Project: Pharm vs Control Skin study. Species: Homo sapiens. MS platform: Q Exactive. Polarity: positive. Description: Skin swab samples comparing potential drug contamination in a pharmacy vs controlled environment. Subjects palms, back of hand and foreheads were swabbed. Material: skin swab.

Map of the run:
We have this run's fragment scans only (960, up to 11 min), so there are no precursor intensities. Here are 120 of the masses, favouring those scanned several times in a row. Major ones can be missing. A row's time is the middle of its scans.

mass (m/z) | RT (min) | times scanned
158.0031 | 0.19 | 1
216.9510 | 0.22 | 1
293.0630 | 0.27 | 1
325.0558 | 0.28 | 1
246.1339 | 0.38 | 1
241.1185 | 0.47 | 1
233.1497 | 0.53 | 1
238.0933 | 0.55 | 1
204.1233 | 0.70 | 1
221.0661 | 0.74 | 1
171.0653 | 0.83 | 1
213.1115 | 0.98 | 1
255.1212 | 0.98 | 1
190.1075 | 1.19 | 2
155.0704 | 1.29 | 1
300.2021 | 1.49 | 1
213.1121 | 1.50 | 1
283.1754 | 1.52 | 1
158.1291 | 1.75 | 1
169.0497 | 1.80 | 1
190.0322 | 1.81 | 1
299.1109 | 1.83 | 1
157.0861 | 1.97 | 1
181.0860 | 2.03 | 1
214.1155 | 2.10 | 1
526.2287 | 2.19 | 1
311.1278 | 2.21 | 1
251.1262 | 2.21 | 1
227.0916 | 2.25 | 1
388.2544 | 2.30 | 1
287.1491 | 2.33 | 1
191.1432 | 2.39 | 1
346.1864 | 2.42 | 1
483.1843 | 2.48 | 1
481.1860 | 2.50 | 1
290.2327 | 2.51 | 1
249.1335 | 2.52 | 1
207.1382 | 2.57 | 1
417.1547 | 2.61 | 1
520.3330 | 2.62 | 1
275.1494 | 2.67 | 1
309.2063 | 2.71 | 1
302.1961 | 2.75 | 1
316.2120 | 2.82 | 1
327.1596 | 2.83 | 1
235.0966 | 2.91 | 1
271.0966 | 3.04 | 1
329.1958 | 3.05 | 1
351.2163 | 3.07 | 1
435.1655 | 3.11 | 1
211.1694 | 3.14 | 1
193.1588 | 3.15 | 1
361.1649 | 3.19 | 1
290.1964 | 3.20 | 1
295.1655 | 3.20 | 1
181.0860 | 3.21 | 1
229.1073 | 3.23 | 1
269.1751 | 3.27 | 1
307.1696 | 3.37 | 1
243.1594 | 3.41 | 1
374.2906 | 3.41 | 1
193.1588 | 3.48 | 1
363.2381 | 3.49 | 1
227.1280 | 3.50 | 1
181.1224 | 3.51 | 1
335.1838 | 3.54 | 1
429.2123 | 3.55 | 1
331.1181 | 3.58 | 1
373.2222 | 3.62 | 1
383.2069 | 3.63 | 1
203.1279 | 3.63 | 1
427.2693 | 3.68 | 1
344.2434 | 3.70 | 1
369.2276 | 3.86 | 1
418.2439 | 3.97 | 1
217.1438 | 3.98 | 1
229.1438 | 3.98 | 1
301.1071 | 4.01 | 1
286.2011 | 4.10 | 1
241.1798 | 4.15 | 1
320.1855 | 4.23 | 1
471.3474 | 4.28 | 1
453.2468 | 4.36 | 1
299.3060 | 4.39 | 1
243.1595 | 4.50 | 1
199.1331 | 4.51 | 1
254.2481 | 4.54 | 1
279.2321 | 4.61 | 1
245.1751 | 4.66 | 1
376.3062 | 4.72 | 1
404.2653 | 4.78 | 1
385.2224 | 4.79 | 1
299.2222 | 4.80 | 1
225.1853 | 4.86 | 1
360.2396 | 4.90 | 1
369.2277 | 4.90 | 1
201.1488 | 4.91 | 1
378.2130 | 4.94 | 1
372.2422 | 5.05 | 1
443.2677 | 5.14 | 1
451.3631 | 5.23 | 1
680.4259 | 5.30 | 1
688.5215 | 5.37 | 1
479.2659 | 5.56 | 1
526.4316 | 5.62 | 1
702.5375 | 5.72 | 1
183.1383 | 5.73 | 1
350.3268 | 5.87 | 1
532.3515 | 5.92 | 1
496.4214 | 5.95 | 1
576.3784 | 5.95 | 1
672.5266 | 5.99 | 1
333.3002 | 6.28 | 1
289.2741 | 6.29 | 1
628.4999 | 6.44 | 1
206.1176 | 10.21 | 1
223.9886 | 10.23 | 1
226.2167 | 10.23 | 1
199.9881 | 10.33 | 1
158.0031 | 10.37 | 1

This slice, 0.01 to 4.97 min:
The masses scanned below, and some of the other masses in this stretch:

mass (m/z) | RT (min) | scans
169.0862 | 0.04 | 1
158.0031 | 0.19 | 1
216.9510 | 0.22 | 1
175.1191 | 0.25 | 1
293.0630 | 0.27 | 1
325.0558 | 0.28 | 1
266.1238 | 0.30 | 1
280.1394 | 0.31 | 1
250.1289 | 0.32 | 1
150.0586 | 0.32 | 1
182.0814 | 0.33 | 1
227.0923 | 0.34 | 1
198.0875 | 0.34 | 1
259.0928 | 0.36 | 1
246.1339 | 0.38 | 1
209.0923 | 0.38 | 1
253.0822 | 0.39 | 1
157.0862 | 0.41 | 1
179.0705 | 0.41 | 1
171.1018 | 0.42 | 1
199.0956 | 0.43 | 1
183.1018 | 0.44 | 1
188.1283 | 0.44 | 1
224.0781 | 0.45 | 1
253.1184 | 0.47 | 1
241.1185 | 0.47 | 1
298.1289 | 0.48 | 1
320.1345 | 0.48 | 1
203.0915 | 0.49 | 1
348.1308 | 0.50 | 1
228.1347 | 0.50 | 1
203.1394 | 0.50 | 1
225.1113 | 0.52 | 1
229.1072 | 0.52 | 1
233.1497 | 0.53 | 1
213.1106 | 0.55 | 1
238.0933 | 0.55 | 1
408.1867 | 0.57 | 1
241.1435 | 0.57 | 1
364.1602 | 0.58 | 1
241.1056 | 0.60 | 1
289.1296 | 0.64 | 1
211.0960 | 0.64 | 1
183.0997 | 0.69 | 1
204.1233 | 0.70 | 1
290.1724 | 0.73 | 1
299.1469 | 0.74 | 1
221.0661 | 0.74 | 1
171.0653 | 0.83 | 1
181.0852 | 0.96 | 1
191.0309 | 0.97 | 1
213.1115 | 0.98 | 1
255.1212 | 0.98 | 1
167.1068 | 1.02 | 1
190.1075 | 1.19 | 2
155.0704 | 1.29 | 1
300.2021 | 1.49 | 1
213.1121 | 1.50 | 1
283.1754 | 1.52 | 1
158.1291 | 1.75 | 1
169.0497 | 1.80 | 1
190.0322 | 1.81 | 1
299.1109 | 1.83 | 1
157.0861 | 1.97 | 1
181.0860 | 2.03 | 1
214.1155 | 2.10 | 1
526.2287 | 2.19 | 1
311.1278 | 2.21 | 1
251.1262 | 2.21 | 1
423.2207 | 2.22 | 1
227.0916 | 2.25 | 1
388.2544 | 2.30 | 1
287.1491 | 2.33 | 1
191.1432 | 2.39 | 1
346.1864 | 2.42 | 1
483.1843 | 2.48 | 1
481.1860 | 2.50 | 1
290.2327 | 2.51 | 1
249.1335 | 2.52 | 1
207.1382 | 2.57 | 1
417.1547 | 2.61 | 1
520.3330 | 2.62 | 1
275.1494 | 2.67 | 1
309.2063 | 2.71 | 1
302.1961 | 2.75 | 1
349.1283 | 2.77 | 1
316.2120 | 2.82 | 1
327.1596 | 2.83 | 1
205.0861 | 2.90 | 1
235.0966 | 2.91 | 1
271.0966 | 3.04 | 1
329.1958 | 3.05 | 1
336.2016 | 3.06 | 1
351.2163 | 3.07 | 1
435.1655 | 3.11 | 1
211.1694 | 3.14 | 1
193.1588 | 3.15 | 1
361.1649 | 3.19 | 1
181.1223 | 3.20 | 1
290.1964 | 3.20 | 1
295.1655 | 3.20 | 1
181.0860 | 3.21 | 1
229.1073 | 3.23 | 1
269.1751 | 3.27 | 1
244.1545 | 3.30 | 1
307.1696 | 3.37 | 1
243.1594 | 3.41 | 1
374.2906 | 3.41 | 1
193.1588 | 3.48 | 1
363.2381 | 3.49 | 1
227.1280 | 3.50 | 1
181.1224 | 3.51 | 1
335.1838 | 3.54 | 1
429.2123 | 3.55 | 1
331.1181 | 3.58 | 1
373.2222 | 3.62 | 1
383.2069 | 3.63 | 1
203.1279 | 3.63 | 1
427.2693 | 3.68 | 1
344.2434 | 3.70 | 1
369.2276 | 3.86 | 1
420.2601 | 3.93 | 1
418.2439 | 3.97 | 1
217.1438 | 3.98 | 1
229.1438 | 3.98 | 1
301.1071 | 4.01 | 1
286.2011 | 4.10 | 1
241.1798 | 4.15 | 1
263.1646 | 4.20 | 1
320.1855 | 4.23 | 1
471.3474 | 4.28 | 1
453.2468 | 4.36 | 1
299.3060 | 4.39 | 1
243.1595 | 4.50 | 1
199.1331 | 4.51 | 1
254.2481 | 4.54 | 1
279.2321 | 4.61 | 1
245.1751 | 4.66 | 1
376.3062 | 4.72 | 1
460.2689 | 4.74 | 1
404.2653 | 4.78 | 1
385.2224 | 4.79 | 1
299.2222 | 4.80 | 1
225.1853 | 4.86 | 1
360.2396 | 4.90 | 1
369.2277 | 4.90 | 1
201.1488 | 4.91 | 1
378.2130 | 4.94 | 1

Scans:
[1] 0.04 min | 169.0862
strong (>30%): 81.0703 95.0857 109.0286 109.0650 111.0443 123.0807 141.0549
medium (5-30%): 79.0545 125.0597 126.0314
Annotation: The ion is C9H13O3+. Confidence 1.00.
Fragment ions: 79.0545 = C6H7+; 81.0703 = C6H9+; 95.0857 = C7H11+; 109.0286 = C6H5O2+; 109.0650 = C7H9O+; 111.0443 = C6H7O2+; 125.0597 = C7H9O2+; 126.0314 = C6H6O3+•; 141.0549 = C7H9O3+

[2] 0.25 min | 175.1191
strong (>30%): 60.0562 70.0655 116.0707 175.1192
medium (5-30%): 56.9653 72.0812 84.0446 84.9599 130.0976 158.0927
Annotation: C6H14N4O2, [M+H]+: Arginine or an isomer (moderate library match). N=C(N)NCCCC(N)C(=O)O. Class: Organic acids and derivatives > Carboxylic acids and derivatives.
Fragment ions: 70.0655 = C4H8N+; 72.0812 = C4H10N+; 116.0707 = C5H10NO2+; 130.0976 = C5H12N3O+; 158.0927 = C6H12N3O2+; 175.1192 = C6H15N4O2+ (precursor)

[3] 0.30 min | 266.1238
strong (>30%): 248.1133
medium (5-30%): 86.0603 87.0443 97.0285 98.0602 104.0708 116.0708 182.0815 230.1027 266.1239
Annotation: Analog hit: a known compound | O=CC(NCC(O)CO)C(O)C(O)C(O)CO | [M+H]+ | delta +12.0000 | +C. Likely C10H19NO7, observed as [M+H]+. The link is tentative.
Fragment ions: 86.0603 = C4H8NO+; 97.0285 = C5H5O2+; 98.0602 = C5H8NO+; 104.0708 = C4H10NO2+; 116.0708 = C5H10NO2+; 182.0815 = C9H12NO3+; 230.1027 = C10H16NO5+; 248.1133 = C10H18NO6+; 266.1239 = C10H20NO7+ (precursor)

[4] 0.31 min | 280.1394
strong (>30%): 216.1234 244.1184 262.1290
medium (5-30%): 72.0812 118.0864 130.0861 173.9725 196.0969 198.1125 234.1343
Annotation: Level 3: related to the [M+H]+ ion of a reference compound, CC(C)(C)C(N)C(=O)OCC(=O)C(O)C(O)C(O)CO, with -CH2 (-14.0157 Da). So [M+H]+ of C11H21NO7. The link is tentative.
Fragment ions: 72.0812 = C4H10N+; 118.0864 = C5H12NO2+; 130.0861 = C6H12NO2+; 196.0969 = C10H14NO3+; 198.1125 = C10H16NO3+; 216.1234 = C10H18NO4+; 234.1343 = C10H20NO5+; 244.1184 = C11H18NO5+; 262.1290 = C11H20NO6+

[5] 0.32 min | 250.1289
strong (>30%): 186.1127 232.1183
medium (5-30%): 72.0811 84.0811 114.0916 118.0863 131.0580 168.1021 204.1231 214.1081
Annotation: Likely formula C10H19NO6 ([M+H]+, ion C10H20NO6+). Confidence 0.98. Class: Carboxylic acids and derivatives.
Chance of each structure for C10H19NO6 [M+H]+: 14% CC(C)C(NCC1(O)OCC(O)C1O)C(=O)O (in silico); 13% CC(C)C(NCC(=O)C(O)C(O)CO)C(=O)O; 4% O=C(O)CCCCNCC1(O)OCC(O)C1O; 69% not listed
Fragment ions: 72.0811 = C4H10N+; 84.0811 = C5H10N+; 114.0916 = C6H12NO+; 118.0863 = C5H12NO2+; 168.1021 = C9H14NO2+; 186.1127 = C9H16NO3+; 204.1231 = C9H18NO4+; 214.1081 = C10H16NO4+; 232.1183 = C10H18NO5+

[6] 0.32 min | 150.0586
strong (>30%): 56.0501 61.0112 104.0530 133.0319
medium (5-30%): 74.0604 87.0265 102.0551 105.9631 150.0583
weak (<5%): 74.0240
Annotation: Neutral formula C5H11NO2S ([M+H]+); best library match Methionine, SMILES CSCCC(N)C(=O)O. (Carboxylic acids and derivatives).
Fragment ions: 56.0501 = C3H6N+; 61.0112 = C2H5S+; 74.0240 = C2H4NO2+; 74.0604 = C3H8NO+; 87.0265 = C4H7S+; 102.0551 = C4H8NO2+; 104.0530 = C4H10NS+; 133.0319 = C5H9O2S+; 150.0583 = C5H12NO2S+ (precursor)

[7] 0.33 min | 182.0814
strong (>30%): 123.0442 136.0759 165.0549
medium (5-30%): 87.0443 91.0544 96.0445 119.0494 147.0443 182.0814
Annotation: [M+H]+ of Tyrosine (C9H11NO3); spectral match. NC(Cc1ccc(O)cc1)C(=O)O. (Organic acids and derivatives > Carboxylic acids and derivatives).
Fragment ions: 91.0544 = C7H7+; 119.0494 = C8H7O+; 123.0442 = C7H7O2+; 136.0759 = C8H10NO+; 147.0443 = C9H7O2+; 165.0549 = C9H9O3+; 182.0814 = C9H12NO3+ (precursor)

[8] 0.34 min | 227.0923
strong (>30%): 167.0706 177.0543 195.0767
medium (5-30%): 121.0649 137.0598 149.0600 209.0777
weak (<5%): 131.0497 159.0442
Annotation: Likely formula C11H14O5 ([M+H]+, ion C11H15O5+). Confidence 0.96.
Fragment ions: 121.0649 = C8H9O+; 131.0497 = C9H7O+; 137.0598 = C8H9O2+; 149.0600 = C9H9O2+; 159.0442 = C10H7O2+; 167.0706 = C9H11O3+; 177.0543 = C10H9O3+

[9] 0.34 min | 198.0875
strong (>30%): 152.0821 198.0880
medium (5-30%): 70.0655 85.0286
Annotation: Likely formula C8H11N3O3 ([M+H]+, ion C8H12N3O3+). Confidence 0.99. Class: Carboxylic acids and derivatives.
Chance of each structure for C8H11N3O3 [M+H]+: 46% N-Acetylhistidine, CC(=O)NC(Cc1cnc[nH]1)C(=O)O; 54% not listed
Fragment ions: 70.0655 = C4H8N+; 85.0286 = C4H5O2+; 152.0821 = C7H10N3O+; 198.0880 = C8H12N3O3+ (precursor)

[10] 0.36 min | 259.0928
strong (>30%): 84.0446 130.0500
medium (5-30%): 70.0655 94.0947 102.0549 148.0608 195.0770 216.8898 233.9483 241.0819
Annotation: The ion is C10H15N2O6+. Confidence 1.00. Class: Carboxylic acids and derivatives.
Fragment ions: 70.0655 = C4H8N+; 84.0446 = C4H6NO+; 102.0549 = C4H8NO2+; 130.0500 = C5H8NO3+; 148.0608 = C5H10NO4+; 195.0770 = C9H11N2O3+; 241.0819 = C10H13N2O5+

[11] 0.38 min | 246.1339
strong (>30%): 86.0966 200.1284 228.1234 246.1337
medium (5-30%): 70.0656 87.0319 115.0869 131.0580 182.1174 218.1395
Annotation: Likely formula C11H19NO5 ([M+H]+, ion C11H20NO5+). Confidence 0.75. Class: Carboxylic acids and derivatives.
Chance of each structure for C11H19NO5 [M+H]+: 16% CC(C)CC(C(=O)O)N1CC(O)CC1C(=O)O; 12% CC(=O)CC(NC(CC(C)C)C(=O)O)C(=O)O (in silico); 72% not listed
Fragment ions: 70.0656 = C4H8N+; 86.0966 = C5H12N+; 182.1174 = C10H16NO2+; 200.1284 = C10H18NO3+; 218.1395 = C10H20NO4+; 228.1234 = C11H18NO4+; 246.1337 = C11H20NO5+ (precursor)

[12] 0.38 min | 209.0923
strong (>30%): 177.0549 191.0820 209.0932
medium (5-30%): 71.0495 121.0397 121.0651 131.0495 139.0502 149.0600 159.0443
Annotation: Likely formula C10H12N2O3 ([M+H]+, ion C10H13N2O3+). Confidence 0.95.
Chance of each structure for C10H12N2O3 [M+H]+: 45% 2-(butanoylamino)pyridine-3-carboxylic acid, CCCC(=O)Nc1ncccc1C(=O)O; 17% 2-(2-methylpropanoylamino)pyridine-3-carboxylic acid, CC(C)C(=O)Nc1ncccc1C(=O)O; 38% not listed
Fragment ions: 71.0495 = C4H7O+; 121.0397 = C6H5N2O+; 121.0651 = C8H9O+; 131.0495 = C9H7O+; 139.0502 = C6H7N2O2+; 149.0600 = C9H9O2+; 191.0820 = C10H11N2O2+; 209.0932 = C10H13N2O3+ (precursor)

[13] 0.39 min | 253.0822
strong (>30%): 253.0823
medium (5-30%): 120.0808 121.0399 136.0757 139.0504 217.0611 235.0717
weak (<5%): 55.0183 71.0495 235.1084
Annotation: Likely formula C11H12N2O5 ([M+H]+, ion C11H13N2O5+). Confidence 0.93. Class: Pyridines and derivatives.
Chance of each structure for C11H12N2O5 [M+H]+: 15% O=C(O)CCCC(=O)Nc1ncccc1C(=O)O (in silico); 85% not listed
Fragment ions: 55.0183 = C3H3O+; 71.0495 = C4H7O+; 120.0808 = C8H10N+; 121.0399 = C6H5N2O+; 136.0757 = C8H10NO+; 139.0504 = C6H7N2O2+; 217.0611 = C11H9N2O3+; 235.0717 = C11H11N2O4+; 253.0823 = C11H13N2O5+ (precursor)

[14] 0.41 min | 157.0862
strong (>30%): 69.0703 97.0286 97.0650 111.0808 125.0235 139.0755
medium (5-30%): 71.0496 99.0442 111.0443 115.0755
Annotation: The ion is C8H13O3+. Confidence 1.00.
Fragment ions: 69.0703 = C5H9+; 71.0496 = C4H7O+; 97.0286 = C5H5O2+; 97.0650 = C6H9O+; 99.0442 = C5H7O2+; 111.0443 = C6H7O2+; 111.0808 = C7H11O+; 115.0755 = C6H11O2+; 139.0755 = C8H11O2+

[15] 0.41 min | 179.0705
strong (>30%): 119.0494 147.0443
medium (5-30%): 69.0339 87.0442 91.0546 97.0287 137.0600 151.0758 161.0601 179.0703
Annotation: The ion is C10H11O3+. Confidence 1.00.
Fragment ions: 69.0339 = C4H5O+; 87.0442 = C4H7O2+; 91.0546 = C7H7+; 97.0287 = C5H5O2+; 119.0494 = C8H7O+; 137.0600 = C8H9O2+; 147.0443 = C9H7O2+; 151.0758 = C9H11O2+; 161.0601 = C10H9O2+; 179.0703 = C10H11O3+ (precursor)

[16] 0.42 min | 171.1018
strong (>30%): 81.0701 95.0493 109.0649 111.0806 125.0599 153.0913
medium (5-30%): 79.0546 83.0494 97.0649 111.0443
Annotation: Likely formula C9H14O3 ([M+H]+, ion C9H15O3+). Confidence 0.85.
Fragment ions: 79.0546 = C6H7+; 81.0701 = C6H9+; 83.0494 = C5H7O+; 95.0493 = C6H7O+; 97.0649 = C6H9O+; 109.0649 = C7H9O+; 111.0443 = C6H7O2+; 111.0806 = C7H11O+; 125.0599 = C7H9O2+; 153.0913 = C9H13O2+

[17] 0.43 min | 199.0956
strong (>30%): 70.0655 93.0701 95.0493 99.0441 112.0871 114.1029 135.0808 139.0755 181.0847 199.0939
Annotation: Losses from the precursor: H2O to 181.0847, C2H4O2 to 139.0755. Fragments with one fitting formula: 139.0755 C8H11O2+, 135.0808 C9H11O+, 99.0441 C5H7O2+, 95.0493 C6H7O+, 93.0701 C7H9+, 70.0655 C4H8N+. Formula: undetermined. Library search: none.

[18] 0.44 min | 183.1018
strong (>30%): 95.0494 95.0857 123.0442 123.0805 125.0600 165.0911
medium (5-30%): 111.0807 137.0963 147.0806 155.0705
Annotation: The ion is C10H15O3+. Confidence 1.00.
Fragment ions: 95.0494 = C6H7O+; 95.0857 = C7H11+; 111.0807 = C7H11O+; 123.0442 = C7H7O2+; 125.0600 = C7H9O2+; 137.0963 = C9H13O+; 147.0806 = C10H11O+; 155.0705 = C8H11O3+; 165.0911 = C10H13O2+

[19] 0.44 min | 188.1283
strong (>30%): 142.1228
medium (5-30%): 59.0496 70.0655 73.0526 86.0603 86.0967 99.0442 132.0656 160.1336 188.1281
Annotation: The ion is C9H18NO3+. Confidence 0.99. Class: Carboxylic acids and derivatives.
Chance of each structure for C9H19NO4 [M+H-H2O]+: 15% CC(C)CC(NC(C)C(O)O)C(=O)O; 3% CCC(C)C(NC(C)C(O)O)C(=O)O; 82% not listed
Fragment ions: 59.0496 = C3H7O+; 70.0655 = C4H8N+; 86.0603 = C4H8NO+; 86.0967 = C5H12N+; 99.0442 = C5H7O2+; 132.0656 = C5H10NO3+; 142.1228 = C8H16NO+; 160.1336 = C8H18NO2+; 188.1281 = C9H18NO3+ (precursor)

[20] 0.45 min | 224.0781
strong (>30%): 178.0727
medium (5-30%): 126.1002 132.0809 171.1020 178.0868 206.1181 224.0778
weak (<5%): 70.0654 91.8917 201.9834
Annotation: Losses from the precursor: CH2O2 to 178.0727. Fragments with one fitting formula: 132.0809 C9H10N+. Formula: undetermined. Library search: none.

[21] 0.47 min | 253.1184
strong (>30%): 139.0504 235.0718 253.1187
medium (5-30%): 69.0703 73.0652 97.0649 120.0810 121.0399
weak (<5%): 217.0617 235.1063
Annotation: Likely formula C12H16N2O4 ([M+H]+, ion C12H17N2O4+). Confidence 0.95.
Fragment ions: 69.0703 = C5H9+; 73.0652 = C4H9O+; 97.0649 = C6H9O+; 120.0810 = C8H10N+; 121.0399 = C6H5N2O+; 139.0504 = C6H7N2O2+; 253.1187 = C12H17N2O4+ (precursor)

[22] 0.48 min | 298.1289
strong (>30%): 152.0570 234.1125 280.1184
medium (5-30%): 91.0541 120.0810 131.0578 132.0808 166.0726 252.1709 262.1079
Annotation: Likely formula C14H19NO6 ([M+H]+, ion C14H20NO6+). Confidence 0.88. Class: Carboxylic acids and derivatives.
Chance of each structure for C14H19NO6 [M+H]+: 24% O=C(O)C(Cc1ccccc1)NCC1(O)OCC(O)C1O; 19% O=C(O)C(Cc1ccccc1)NCC(=O)C(O)C(O)CO; 57% not listed
Fragment ions: 91.0541 = C7H7+; 120.0810 = C8H10N+; 132.0808 = C9H10N+; 234.1125 = C13H16NO3+; 262.1079 = C14H16NO4+; 280.1184 = C14H18NO5+

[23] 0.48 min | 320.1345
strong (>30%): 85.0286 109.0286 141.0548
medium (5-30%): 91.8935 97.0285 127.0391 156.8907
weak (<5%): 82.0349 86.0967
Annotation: The ion is C13H22NO8+. Confidence 1.00. Class: Organooxygen compounds.
Fragment ions: 85.0286 = C4H5O2+; 97.0285 = C5H5O2+; 109.0286 = C6H5O2+; 127.0391 = C6H7O3+; 141.0548 = C7H9O3+

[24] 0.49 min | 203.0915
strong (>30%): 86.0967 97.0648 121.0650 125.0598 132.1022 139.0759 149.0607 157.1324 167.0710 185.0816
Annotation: Losses from the precursor: H2O to 185.0816, 2 H2O to 167.0710, 3 H2O to 149.0607, CH2O2 + H2O to 139.0759. Fragments with one fitting formula: 139.0759 C8H11O2+, 125.0598 C7H9O2+, 97.0648 C6H9O+. Formula: undetermined. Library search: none.

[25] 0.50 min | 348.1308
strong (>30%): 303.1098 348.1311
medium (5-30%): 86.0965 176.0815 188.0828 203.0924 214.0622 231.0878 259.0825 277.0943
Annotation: Tentative composition C15H18N5O5+. Confidence 0.64.
Fragment ions: 86.0965 = C5H12N+; 176.0815 = C9H10N3O+; 188.0828 = C10H10N3O+; 214.0622 = C11H8N3O2+; 231.0878 = C11H11N4O2+; 259.0825 = C12H11N4O3+; 277.0943 = C12H13N4O4+; 303.1098 = C14H15N4O4+; 348.1311 = C15H18N5O5+ (precursor)

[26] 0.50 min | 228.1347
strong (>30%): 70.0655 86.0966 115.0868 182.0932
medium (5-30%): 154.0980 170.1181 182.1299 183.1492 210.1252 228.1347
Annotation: Likely formula C10H17N3O3 ([M+H]+, ion C10H18N3O3+). Confidence 0.74.
Fragment ions: 70.0655 = C4H8N+; 86.0966 = C5H12N+; 115.0868 = C5H11N2O+; 154.0980 = C7H12N3O+; 170.1181 = C9H16NO2+; 182.0932 = C8H12N3O2+; 182.1299 = C9H16N3O+; 228.1347 = C10H18N3O3+ (precursor)

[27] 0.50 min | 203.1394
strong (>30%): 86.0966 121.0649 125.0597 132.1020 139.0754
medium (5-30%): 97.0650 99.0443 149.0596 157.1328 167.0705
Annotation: Likely formula C9H18N2O3 ([M+H]+, ion C9H19N2O3+). Confidence 1.00. Class: Carboxylic acids and derivatives.
Fragment ions: 86.0966 = C5H12N+; 97.0650 = C6H9O+; 99.0443 = C5H7O2+; 121.0649 = C8H9O+; 125.0597 = C7H9O2+; 132.1020 = C6H14NO2+; 139.0754 = C8H11O2+; 157.1328 = C8H17N2O+

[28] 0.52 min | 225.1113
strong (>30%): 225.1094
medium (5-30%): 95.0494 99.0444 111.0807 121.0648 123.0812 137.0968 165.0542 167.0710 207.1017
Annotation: Losses from the precursor: H2O to 207.1017. Fragments with one fitting formula: 167.0710 C9H11O3+, 121.0648 C8H9O+, 111.0807 C7H11O+, 99.0444 C5H7O2+, 95.0494 C6H7O+. Formula: undetermined. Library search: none.

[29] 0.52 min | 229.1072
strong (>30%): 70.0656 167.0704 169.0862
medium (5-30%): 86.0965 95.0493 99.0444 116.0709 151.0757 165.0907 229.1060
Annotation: Losses from the precursor: C2H4O2 to 169.0862, CH2O2 + H2O to 165.0907. Fragments with one fitting formula: 169.0862 C9H13O3+, 167.0704 C9H11O3+, 151.0757 C9H11O2+, 99.0444 C5H7O2+, 95.0493 C6H7O+, 86.0965 C5H12N+, 70.0656 C4H8N+. Formula: undetermined. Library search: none.

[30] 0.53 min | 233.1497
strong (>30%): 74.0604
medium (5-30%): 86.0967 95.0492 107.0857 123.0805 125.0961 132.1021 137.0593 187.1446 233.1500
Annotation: Likely formula C10H20N2O4 ([M+H]+, ion C10H21N2O4+). Confidence 0.95. Class: Carboxylic acids and derivatives.
Fragment ions: 74.0604 = C3H8NO+; 86.0967 = C5H12N+; 95.0492 = C6H7O+; 107.0857 = C8H11+; 125.0961 = C8H13O+; 132.1021 = C6H14NO2+; 137.0593 = C8H9O2+; 187.1446 = C9H19N2O2+; 233.1500 = C10H21N2O4+ (precursor)

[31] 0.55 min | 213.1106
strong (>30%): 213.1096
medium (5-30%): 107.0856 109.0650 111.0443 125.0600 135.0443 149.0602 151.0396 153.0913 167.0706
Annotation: Fragments with one fitting formula: 167.0706 C9H11O3+, 153.0913 C9H13O2+, 125.0600 C7H9O2+, 111.0443 C6H7O2+, 109.0650 C7H9O+, 107.0856 C8H11+. Formula: undetermined. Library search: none.

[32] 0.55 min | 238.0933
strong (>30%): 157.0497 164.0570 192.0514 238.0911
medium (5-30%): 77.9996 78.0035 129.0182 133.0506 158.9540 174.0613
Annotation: Likely formula C9H11N5O3 ([M+H]+, ion C9H12N5O3+). A better scan would help confirm this. Confidence 0.87.
Chance of each structure for C9H11N5O3 [M+H]+: 27% Biopterin, CC(O)C(O)c1cnc2[nH]c(=N)nc(O)c2n1; 73% not listed
Fragment ions: 133.0506 = C6H5N4+; 164.0570 = C6H6N5O+; 192.0514 = C7H6N5O2+; 238.0911 = C9H12N5O3+ (precursor)

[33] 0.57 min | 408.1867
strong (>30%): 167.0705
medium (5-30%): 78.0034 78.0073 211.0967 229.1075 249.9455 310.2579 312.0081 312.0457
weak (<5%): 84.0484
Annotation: Likely formula C17H26O10 ([M+NH4]+, ion C17H30NO10+). A better scan would help confirm this. Confidence 0.93.
Chance of each structure for C17H26O10 [M+NH4]+: 47% COc1cc(CC(O)CO)cc(OC)c1OC1OC(CO)C(O)C(O)C1O; 9% Todatriol glucoside, COc1cc(CC(O)COC2OC(CO)C(O)C(O)C2O)cc(O)c1OC; 6% COc1cc(CC(O)COC2OC(CO)C(O)C(O)C2O)cc(OC)c1O; 38% not listed
Fragment ions: 167.0705 = C9H11O3+; 211.0967 = C11H15O4+; 229.1075 = C11H17O5+

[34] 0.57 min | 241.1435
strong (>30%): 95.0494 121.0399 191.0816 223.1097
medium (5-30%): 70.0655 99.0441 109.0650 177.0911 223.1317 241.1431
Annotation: Fragments with one fitting formula: 109.0650 C7H9O+, 99.0441 C5H7O2+, 95.0494 C6H7O+, 70.0655 C4H8N+. Formula: undetermined. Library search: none.

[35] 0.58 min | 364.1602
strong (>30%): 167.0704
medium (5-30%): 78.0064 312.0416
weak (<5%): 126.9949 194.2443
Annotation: Tentative composition C15H26NO9+. Confidence 0.68.
Fragment ions: 167.0704 = C9H11O3+

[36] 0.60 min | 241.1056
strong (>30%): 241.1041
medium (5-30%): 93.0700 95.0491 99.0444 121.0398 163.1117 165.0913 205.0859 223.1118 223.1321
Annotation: Fragments with one fitting formula: 165.0913 C10H13O2+, 163.1117 C11H15O+, 99.0444 C5H7O2+, 95.0491 C6H7O+, 93.0700 C7H9+. Formula: undetermined. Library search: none.

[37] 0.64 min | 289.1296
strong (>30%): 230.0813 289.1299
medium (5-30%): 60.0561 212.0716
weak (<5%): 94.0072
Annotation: Likely formula C14H16N4O3 ([M+H]+, ion C14H17N4O3+). A better scan would help confirm this. Confidence 0.79.
Fragment ions: 212.0716 = C13H10NO2+; 230.0813 = C13H12NO3+; 289.1299 = C14H17N4O3+ (precursor)

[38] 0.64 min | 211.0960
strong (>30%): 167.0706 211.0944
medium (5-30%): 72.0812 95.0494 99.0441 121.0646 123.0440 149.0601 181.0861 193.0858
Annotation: Tentative composition C11H15O4+. May be an in-source fragment. Confidence 0.78.
Fragment ions: 95.0494 = C6H7O+; 99.0441 = C5H7O2+; 121.0646 = C8H9O+; 123.0440 = C7H7O2+; 149.0601 = C9H9O2+; 167.0706 = C9H11O3+; 181.0861 = C10H13O3+; 193.0858 = C11H13O3+; 211.0944 = C11H15O4+ (precursor)

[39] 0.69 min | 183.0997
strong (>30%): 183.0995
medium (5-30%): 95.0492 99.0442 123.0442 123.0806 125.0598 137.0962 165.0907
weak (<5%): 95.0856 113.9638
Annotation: Tentative composition C6H11N6O+. A better scan would help confirm this.

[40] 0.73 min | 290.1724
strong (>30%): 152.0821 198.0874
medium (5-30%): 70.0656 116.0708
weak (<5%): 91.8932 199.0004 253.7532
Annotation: Fragments with one fitting formula: 116.0708 C5H10NO2+, 70.0656 C4H8N+. Formula: undetermined. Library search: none.

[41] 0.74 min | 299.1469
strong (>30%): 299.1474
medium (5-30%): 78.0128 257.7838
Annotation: Tentative composition C13H24NaO6+. A better scan would help confirm this.

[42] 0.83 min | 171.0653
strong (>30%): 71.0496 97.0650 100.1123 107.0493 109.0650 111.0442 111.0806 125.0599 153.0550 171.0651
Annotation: Likely formula C8H10O4 ([M+H]+, ion C8H11O4+). Confidence 0.77.
Chance of each structure for C8H10O4 [M+H]+: 7% 3,4-dihydroxyphenylglycol, OCC(O)c1ccc(O)c(O)c1; 3% 1,6-dihydroxy-2-methylcyclohexa-2,4-dienecarboxylic acid, CC1=CC=CC(O)C1(O)C(=O)O; 90% not listed
Fragment ions: 71.0496 = C4H7O+; 97.0650 = C6H9O+; 107.0493 = C7H7O+; 109.0650 = C7H9O+; 111.0442 = C6H7O2+; 125.0599 = C7H9O2+; 153.0550 = C8H9O3+; 171.0651 = C8H11O4+ (precursor)

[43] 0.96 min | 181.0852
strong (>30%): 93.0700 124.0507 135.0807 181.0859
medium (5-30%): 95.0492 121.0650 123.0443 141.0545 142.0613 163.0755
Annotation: Tentative composition C10H13O3+. Confidence 0.85.
Fragment ions: 93.0700 = C7H9+; 95.0492 = C6H7O+; 121.0650 = C8H9O+; 123.0443 = C7H7O2+; 135.0807 = C9H11O+; 141.0545 = C7H9O3+; 163.0755 = C10H11O2+; 181.0859 = C10H13O3+ (precursor)

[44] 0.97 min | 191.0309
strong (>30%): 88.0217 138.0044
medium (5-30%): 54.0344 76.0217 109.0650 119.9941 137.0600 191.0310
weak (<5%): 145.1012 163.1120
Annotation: Likely formula C6H10N2OS2 ([M+H]+, ion C6H11N2OS2+). Confidence 0.73.
Chance of each structure for C6H10N2OS2 [M+H]+: 5% N#CCCSC(=S)NCCO (in silico); 5% CN(C)C(=S)S(=O)CCC#N (in silico); 90% not listed
Fragment ions: 54.0344 = C3H4N+; 76.0217 = C2H6NS+; 88.0217 = C3H6NS+; 119.9941 = C3H6NS2+; 138.0044 = C3H8NOS2+; 191.0310 = C6H11N2OS2+ (precursor)

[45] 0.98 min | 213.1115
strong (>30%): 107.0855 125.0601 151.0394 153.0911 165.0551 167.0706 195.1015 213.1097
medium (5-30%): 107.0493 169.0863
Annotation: Losses from the precursor: H2O to 195.1015, C2H6O to 167.0706, C2H4O2 to 153.0911. Fragments with one fitting formula: 169.0863 C9H13O3+, 167.0706 C9H11O3+, 125.0601 C7H9O2+, 107.0855 C8H11+, 107.0493 C7H7O+. Formula: undetermined. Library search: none. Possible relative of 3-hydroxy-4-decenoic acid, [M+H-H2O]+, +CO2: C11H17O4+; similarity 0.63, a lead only.

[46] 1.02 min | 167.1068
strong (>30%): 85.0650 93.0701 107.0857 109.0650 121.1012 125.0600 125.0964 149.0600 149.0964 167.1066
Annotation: Likely formula C10H14O2 ([M+H]+, ion C10H15O2+). Confidence 0.85.
Fragment ions: 85.0650 = C5H9O+; 93.0701 = C7H9+; 107.0857 = C8H11+; 109.0650 = C7H9O+; 121.1012 = C9H13+; 125.0600 = C7H9O2+; 125.0964 = C8H13O+; 149.0964 = C10H13O+; 167.1066 = C10H15O2+ (precursor)

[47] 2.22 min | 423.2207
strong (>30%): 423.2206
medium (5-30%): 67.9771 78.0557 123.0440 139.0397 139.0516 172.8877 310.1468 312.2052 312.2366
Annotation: The ion is C17H36NaO10+. This ion alone may not settle the call.

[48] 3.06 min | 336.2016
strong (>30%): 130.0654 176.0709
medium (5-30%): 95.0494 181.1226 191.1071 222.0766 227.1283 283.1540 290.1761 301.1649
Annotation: Tentative composition C15H30NO7+. Confidence 0.73.
Fragment ions: 95.0494 = C6H7O+; 176.0709 = C10H10NO2+; 181.1226 = C11H17O2+; 191.1071 = C12H15O2+; 227.1283 = C12H19O4+; 283.1540 = C15H23O5+; 301.1649 = C15H25O6+

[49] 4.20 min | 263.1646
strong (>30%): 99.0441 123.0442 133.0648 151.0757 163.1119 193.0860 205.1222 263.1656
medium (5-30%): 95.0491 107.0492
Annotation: Likely formula C16H22O3 ([M+H]+, ion C16H23O3+). Confidence 0.90.
Fragment ions: 95.0491 = C6H7O+; 99.0441 = C5H7O2+; 107.0492 = C7H7O+; 123.0442 = C7H7O2+; 133.0648 = C9H9O+; 151.0757 = C9H11O2+; 163.1119 = C11H15O+; 193.0860 = C11H13O3+; 205.1222 = C13H17O2+; 263.1656 = C16H23O3+ (precursor)

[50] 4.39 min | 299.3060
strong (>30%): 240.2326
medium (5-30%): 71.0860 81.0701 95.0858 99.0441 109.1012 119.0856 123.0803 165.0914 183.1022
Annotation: Likely formula C18H39N2O ([M]+, ion C18H39N2O+). Confidence 0.89.
Chance of each structure for C18H39N2O [M]+: 43% 3-(dodecanoylamino)propyl-trimethylazanium, CCCCCCCCCCCC(=O)NCCC[N+](C)(C)C; 57% not listed
Fragment ions: 71.0860 = C5H11+; 81.0701 = C6H9+; 95.0858 = C7H11+; 109.1012 = C8H13+; 119.0856 = C9H11+; 240.2326 = C15H30NO+

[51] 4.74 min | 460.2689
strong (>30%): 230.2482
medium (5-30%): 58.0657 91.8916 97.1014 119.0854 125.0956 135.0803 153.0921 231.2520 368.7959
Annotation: Tentative composition C26H38NO6+. A better scan would help confirm this. Confidence 0.82.
Fragment ions: 58.0657 = C3H8N+; 97.1014 = C7H13+; 119.0854 = C9H11+; 125.0956 = C8H13O+; 135.0803 = C9H11O+; 153.0921 = C9H13O2+; 230.2482 = C14H32NO+

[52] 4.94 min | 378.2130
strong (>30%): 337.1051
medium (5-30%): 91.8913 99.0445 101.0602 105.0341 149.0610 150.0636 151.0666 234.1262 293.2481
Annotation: Fragments with one fitting formula: 101.0602 C5H9O2+, 99.0445 C5H7O2+. Formula: undetermined. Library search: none.

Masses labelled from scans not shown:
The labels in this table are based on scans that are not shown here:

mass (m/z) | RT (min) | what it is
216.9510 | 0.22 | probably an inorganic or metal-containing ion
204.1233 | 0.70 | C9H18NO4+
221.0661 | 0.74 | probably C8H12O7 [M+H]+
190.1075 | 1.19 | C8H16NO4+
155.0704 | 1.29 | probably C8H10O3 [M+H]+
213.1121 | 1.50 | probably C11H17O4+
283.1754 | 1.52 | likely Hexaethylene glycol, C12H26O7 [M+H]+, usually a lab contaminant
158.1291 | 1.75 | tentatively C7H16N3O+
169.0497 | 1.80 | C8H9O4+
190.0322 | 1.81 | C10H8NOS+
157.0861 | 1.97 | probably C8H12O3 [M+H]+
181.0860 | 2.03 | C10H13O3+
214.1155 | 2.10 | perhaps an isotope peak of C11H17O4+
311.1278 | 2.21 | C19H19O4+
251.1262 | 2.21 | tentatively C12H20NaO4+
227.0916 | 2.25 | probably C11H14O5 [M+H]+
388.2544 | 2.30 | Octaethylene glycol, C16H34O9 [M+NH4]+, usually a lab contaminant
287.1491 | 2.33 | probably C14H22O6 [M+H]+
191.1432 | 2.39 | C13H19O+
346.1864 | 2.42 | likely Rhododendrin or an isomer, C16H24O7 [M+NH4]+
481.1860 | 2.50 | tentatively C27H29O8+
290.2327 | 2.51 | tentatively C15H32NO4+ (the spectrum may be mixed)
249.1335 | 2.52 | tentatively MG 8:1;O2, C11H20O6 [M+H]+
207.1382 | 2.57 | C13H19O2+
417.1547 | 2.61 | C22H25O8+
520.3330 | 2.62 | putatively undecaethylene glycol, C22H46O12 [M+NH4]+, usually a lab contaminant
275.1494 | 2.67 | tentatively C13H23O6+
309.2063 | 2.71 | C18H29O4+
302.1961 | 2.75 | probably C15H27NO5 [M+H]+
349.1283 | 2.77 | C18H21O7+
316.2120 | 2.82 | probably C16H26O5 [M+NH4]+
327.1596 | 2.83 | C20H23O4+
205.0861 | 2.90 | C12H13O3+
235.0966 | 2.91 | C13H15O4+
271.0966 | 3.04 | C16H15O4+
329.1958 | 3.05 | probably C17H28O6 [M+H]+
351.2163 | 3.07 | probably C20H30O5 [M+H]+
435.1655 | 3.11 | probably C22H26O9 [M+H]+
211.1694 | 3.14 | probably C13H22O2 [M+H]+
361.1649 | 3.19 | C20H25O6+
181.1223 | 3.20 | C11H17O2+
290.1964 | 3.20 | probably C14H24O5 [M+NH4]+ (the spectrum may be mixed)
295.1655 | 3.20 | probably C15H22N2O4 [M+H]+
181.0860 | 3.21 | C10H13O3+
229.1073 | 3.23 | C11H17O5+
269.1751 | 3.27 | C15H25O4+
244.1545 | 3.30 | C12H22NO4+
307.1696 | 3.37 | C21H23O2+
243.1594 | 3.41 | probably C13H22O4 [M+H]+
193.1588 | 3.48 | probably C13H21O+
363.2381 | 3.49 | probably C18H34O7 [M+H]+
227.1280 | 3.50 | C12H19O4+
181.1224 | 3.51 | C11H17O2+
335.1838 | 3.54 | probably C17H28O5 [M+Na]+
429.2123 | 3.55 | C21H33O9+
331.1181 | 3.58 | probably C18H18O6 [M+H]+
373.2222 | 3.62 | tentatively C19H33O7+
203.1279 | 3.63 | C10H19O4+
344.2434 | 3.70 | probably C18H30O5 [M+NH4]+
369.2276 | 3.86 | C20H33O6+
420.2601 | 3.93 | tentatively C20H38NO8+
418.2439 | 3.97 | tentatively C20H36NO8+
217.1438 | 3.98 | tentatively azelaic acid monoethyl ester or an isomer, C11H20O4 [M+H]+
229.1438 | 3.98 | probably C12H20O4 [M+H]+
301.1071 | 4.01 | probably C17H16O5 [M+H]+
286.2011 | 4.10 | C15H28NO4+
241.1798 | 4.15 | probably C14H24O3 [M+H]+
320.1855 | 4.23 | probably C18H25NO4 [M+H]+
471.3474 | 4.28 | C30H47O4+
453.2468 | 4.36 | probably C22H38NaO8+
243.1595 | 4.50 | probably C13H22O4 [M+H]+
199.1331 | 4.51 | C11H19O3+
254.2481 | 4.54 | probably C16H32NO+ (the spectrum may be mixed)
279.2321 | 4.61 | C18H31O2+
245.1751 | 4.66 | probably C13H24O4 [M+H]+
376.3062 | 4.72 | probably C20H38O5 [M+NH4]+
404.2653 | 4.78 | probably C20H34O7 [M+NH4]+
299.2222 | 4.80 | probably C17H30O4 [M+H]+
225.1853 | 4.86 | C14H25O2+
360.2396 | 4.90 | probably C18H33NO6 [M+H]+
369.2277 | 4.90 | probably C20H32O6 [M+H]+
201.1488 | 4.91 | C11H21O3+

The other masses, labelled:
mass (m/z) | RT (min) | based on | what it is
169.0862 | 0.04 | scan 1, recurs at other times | C9H13O3+ (perhaps background, or a peak's tail)
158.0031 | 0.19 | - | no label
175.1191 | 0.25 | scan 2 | tentatively Arginine or an isomer, C6H14N4O2 [M+H]+
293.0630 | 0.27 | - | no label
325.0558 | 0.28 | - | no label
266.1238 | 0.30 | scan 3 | probably C10H19NO7 [M+H]+
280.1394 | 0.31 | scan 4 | probably C11H21NO7 [M+H]+
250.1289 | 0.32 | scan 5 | probably C10H19NO6 [M+H]+
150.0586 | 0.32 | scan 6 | putatively Methionine, C5H11NO2S [M+H]+
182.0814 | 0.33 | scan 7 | putatively Tyrosine, C9H11NO3 [M+H]+
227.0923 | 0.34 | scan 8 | probably C11H14O5 [M+H]+
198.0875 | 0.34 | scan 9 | probably C8H11N3O3 [M+H]+
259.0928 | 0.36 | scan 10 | C10H15N2O6+
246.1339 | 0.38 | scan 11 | probably C11H19NO5 [M+H]+
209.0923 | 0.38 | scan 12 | probably C10H12N2O3 [M+H]+
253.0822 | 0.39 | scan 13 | probably C11H12N2O5 [M+H]+
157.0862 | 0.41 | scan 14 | C8H13O3+
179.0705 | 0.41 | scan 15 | C10H11O3+
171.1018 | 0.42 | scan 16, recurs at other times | probably C9H14O3 [M+H]+ (perhaps background, or a peak's tail)
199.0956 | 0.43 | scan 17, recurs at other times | no label (perhaps background, or a peak's tail)
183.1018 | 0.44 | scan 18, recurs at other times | C10H15O3+ (perhaps background, or a peak's tail)
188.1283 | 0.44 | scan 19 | C9H18NO3+
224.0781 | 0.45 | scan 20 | no label
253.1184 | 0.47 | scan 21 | probably C12H16N2O4 [M+H]+
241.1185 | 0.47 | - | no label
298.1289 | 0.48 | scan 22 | probably C14H19NO6 [M+H]+
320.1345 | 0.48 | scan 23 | C13H22NO8+
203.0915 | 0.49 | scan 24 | no label
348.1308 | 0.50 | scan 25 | tentatively C15H18N5O5+
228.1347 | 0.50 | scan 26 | probably C10H17N3O3 [M+H]+
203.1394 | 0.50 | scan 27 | probably C9H18N2O3 [M+H]+
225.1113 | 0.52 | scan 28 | no label
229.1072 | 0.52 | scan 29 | no label
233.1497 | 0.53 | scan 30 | probably C10H20N2O4 [M+H]+
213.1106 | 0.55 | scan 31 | no label
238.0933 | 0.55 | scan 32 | probably C9H11N5O3 [M+H]+
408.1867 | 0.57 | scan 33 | probably C17H26O10 [M+NH4]+
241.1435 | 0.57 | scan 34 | no label
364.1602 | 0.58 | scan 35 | tentatively C15H26NO9+
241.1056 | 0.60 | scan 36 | no label
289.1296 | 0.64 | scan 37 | probably C14H16N4O3 [M+H]+
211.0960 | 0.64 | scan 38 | tentatively C11H15O4+
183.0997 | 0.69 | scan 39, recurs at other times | tentatively C6H11N6O+ (perhaps background, or a peak's tail)
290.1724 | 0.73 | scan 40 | no label
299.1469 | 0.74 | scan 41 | tentatively C13H24NaO6+
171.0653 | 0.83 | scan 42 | probably C8H10O4 [M+H]+
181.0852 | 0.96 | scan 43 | tentatively C10H13O3+
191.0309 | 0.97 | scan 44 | probably C6H10N2OS2 [M+H]+
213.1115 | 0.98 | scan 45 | no label
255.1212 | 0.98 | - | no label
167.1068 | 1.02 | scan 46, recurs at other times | probably C10H14O2 [M+H]+ (perhaps background, or a peak's tail)
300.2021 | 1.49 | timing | probably [M+NH4]+ of the molecule that gives 283.1754 (likely Hexaethylene glycol), usually a lab contaminant
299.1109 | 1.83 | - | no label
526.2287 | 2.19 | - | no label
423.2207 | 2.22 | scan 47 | probably C17H36NaO10+
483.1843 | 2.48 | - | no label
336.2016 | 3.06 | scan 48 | tentatively C15H30NO7+
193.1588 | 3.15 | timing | probably [M+H-H2O]+ of the molecule that gives 211.1694 (C13H22O2)
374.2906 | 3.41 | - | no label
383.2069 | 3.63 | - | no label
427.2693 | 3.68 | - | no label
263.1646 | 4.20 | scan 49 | probably C16H22O3 [M+H]+
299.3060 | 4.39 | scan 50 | probably C18H39N2O [M]+
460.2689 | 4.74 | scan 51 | tentatively C26H38NO6+
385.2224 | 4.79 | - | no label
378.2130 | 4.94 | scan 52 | no label

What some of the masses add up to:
- At 1.52 min, 2 masses probably come from one molecule, likely Hexaethylene glycol (C12H26O7), usually a lab contaminant: 283.1754 [M+H]+ and 300.2021 [M+NH4]+.
- At 3.14 min, 2 masses probably come from one molecule, C13H22O2: 211.1694 [M+H]+ and 193.1588 [M+H-H2O]+.